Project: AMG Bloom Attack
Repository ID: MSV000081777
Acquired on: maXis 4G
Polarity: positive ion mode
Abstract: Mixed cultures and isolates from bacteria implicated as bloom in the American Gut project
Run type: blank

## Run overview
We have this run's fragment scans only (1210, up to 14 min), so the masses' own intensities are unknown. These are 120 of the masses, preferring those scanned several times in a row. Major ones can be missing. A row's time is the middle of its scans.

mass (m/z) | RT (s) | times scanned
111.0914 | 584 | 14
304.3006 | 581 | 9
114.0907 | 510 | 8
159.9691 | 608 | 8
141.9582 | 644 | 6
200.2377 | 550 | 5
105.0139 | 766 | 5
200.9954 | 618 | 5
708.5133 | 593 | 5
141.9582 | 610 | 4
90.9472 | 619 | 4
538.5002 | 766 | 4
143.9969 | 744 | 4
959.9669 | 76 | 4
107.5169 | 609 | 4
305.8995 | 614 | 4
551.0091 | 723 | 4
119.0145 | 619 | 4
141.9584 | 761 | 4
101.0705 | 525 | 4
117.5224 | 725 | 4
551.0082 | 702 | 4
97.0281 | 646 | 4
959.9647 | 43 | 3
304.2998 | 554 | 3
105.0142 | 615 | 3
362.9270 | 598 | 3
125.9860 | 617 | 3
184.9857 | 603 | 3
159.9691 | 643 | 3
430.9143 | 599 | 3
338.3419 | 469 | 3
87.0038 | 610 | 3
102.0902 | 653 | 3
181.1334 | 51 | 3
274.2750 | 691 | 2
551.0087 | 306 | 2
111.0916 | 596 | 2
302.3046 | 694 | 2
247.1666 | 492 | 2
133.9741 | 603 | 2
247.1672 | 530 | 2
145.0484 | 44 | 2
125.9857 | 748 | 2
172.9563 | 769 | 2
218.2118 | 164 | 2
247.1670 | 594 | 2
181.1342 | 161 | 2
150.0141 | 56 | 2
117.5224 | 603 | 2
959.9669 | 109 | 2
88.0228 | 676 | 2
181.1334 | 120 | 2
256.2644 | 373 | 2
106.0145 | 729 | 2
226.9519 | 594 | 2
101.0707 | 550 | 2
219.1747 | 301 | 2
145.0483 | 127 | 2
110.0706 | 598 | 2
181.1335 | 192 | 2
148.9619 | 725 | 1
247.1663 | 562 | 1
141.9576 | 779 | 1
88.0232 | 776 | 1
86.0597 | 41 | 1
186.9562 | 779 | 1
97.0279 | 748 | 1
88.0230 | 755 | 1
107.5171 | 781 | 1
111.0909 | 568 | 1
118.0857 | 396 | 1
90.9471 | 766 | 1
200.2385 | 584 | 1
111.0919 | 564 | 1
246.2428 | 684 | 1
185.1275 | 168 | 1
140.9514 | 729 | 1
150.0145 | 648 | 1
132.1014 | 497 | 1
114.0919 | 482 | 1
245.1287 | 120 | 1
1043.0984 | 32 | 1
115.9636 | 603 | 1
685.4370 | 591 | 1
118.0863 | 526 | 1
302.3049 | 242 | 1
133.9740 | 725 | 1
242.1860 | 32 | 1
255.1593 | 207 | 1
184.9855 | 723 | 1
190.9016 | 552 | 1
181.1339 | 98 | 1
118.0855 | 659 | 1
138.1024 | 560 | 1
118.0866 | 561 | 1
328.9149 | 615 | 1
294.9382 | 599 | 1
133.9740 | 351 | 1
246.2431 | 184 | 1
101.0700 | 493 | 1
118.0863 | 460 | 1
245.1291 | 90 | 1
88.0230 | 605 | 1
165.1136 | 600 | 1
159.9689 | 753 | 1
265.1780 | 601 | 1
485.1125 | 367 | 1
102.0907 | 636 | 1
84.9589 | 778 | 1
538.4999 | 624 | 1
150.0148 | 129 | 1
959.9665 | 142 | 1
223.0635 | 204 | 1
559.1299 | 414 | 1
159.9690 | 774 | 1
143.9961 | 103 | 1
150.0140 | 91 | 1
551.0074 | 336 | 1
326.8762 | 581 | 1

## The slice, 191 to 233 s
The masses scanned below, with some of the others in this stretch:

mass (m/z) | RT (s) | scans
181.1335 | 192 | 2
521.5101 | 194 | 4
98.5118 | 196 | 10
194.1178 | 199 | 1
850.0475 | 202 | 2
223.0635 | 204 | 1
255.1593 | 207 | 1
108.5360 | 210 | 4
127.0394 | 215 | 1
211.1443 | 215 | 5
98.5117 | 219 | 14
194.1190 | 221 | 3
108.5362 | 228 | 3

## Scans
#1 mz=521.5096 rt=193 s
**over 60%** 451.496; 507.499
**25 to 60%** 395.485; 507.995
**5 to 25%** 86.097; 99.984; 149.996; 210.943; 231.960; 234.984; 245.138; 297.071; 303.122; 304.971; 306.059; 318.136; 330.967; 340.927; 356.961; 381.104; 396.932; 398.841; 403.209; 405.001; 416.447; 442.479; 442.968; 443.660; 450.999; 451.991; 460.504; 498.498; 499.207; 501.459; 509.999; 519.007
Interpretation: No confident formula. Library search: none.

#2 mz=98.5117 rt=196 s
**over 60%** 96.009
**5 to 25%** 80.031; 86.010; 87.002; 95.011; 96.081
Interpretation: No confident formula. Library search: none.

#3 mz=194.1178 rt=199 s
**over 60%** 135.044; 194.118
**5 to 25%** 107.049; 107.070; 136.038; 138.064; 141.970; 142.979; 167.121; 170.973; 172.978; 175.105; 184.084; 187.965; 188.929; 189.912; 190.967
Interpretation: Best ion formula, uncertain: C11H16NO2+.

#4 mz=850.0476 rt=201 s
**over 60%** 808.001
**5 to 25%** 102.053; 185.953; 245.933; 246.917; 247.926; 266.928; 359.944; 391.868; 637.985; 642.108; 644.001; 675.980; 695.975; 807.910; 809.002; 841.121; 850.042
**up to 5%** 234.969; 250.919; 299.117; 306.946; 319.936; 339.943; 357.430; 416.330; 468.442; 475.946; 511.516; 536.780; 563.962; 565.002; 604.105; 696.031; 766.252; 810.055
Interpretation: Precursor loses C3H6 to 808.001. No confident formula. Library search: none.

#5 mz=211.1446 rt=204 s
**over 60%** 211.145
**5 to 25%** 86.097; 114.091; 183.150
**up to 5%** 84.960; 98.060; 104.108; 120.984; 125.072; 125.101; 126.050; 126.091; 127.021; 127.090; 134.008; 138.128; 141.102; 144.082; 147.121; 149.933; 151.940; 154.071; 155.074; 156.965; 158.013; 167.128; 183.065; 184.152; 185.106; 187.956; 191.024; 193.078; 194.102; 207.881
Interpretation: Tentatively Cyclo(proline-leucine), CC(C)CC1NC(=O)C2CCCN2C1=O or a related isomer (C11H18N2O2, [M+H]+).

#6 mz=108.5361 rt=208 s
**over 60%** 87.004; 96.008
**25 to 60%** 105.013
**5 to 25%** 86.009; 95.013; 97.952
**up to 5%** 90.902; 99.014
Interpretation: No confident formula. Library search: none.

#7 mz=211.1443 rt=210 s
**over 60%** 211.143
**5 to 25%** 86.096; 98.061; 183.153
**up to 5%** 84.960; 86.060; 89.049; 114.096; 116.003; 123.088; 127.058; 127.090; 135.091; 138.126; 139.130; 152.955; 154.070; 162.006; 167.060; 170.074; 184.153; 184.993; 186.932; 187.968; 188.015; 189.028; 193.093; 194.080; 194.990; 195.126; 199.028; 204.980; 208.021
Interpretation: Tentatively Cyclo(proline-leucine), CC(C)CC1NC(=O)C2CCCN2C1=O or a related isomer (C11H18N2O2, [M+H]+).

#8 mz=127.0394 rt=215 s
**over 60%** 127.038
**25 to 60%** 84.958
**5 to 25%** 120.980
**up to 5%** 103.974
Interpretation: Best ion formula, uncertain: C6H7O3+. A better scan would help confirm this.

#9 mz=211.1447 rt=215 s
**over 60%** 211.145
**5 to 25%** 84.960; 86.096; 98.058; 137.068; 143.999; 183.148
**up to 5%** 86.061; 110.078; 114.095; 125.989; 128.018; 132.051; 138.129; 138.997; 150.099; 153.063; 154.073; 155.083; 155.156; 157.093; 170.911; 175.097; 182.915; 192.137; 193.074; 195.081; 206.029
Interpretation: Tentatively Cyclo(proline-leucine), CC(C)CC1NC(=O)C2CCCN2C1=O or a related isomer (C11H18N2O2, [M+H]+).

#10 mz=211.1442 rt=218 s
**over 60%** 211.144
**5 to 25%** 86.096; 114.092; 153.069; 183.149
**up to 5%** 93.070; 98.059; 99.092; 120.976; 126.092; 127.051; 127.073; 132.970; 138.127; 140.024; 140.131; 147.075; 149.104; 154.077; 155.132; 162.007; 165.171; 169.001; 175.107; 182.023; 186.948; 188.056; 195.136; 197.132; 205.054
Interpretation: Tentatively Cyclo(proline-leucine), CC(C)CC1NC(=O)C2CCCN2C1=O or a related isomer (C11H18N2O2, [M+H]+). Class: Carboxylic acids and derivatives.
Fragment ions:
  m/z 86.096 C5H12N+ (C6H7NO2 lost)
  m/z 93.070 C7H9+ (C4H10N2O2 lost)
  m/z 98.059 C5H8NO+ (C6H11NO lost)
  m/z 99.092 C5H11N2+ (C6H8O2 lost)
  m/z 114.092 C6H12NO+ (C5H7NO lost)
  m/z 126.092 C7H12NO+ (C4H7NO lost)
  m/z 127.051 C5H7N2O2+ (C6H12 lost)
  m/z 138.127 C9H16N+ (C2H3NO2 lost)
  m/z 183.149 C10H19N2O+ (CO lost)
  m/z 211.144 C11H19N2O2+ (precursor)
Possible structures for C11H18N2O2 [M+H]+ (probability):
  Cyclo(proline-leucine), CC(C)CC1NC(=O)C2CCCN2C1=O: 32%
  CCCCC1NC(=O)C2CCCN2C1=O: 4%
  something else: 64%

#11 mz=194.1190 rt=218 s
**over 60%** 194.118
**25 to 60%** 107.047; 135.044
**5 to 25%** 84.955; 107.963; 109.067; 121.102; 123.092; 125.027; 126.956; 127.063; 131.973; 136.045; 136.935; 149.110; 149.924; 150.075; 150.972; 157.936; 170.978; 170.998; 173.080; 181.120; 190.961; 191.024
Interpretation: Best ion formula, uncertain: C11H16NO2+. A better scan would help confirm this.

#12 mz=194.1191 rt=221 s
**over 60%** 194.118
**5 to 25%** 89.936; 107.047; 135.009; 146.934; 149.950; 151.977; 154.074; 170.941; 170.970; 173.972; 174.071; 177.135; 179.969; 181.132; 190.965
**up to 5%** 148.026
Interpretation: Best ion formula, uncertain: C11H16NO2+. A better scan would help confirm this.

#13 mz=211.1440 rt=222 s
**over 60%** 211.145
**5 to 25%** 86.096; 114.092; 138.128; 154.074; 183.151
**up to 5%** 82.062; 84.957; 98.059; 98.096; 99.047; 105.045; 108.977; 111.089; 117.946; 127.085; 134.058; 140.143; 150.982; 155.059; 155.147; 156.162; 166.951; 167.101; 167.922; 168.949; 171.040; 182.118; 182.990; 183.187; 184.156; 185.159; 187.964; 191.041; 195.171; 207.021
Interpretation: Tentatively Cyclo(proline-leucine), CC(C)CC1NC(=O)C2CCCN2C1=O or a related isomer (C11H18N2O2, [M+H]+). Class: Carboxylic acids and derivatives.
Fragment ions:
  m/z 86.096 C5H12N+ (C6H7NO2 lost)
  m/z 98.059 C5H8NO+ (C6H11NO lost)
  m/z 98.096 C6H12N+ (C5H7NO2 lost)
  m/z 105.045 C6H5N2+
  m/z 114.092 C6H12NO+ (C5H7NO lost)
  m/z 127.085 C6H11N2O+ (C5H8O lost)
  m/z 138.128 C9H16N+ (C2H3NO2 lost)
  m/z 140.143 C9H18N+ (C2HNO2 lost)
  m/z 182.118 C10H16NO2+ (CH3N lost)
  m/z 183.151 C10H19N2O+ (CO lost)
  m/z 211.145 C11H19N2O2+ (precursor)

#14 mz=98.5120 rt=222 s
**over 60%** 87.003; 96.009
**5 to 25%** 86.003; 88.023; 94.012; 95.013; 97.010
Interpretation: No confident formula. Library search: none.

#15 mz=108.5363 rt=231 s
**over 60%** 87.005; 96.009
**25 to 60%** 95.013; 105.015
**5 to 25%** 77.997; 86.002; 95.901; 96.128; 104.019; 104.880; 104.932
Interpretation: No confident formula. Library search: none.

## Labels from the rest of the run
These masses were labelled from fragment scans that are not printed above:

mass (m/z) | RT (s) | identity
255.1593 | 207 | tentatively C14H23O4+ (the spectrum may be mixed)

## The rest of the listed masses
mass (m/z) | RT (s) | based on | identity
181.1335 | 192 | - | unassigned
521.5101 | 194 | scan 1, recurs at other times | unassigned (perhaps background, or a peak's tail)
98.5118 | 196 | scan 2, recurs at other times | unassigned (perhaps background, or a peak's tail)
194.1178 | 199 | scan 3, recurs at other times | tentatively C11H16NO2+ (perhaps background, or a peak's tail)
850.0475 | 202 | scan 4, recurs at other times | unassigned (perhaps background, or a peak's tail)
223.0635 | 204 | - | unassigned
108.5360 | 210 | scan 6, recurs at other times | unassigned (perhaps background, or a peak's tail)
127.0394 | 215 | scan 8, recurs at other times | tentatively C6H7O3+ (perhaps background, or a peak's tail)
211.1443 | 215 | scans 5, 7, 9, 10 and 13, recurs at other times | tentatively Cyclo(proline-leucine) or an isomer, C11H18N2O2 [M+H]+ (perhaps background, or a peak's tail)
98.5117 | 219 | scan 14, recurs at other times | unassigned (perhaps background, or a peak's tail)
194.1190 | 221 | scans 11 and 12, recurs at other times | tentatively C11H16NO2+ (perhaps background, or a peak's tail)
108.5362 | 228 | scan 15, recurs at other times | unassigned (perhaps background, or a peak's tail)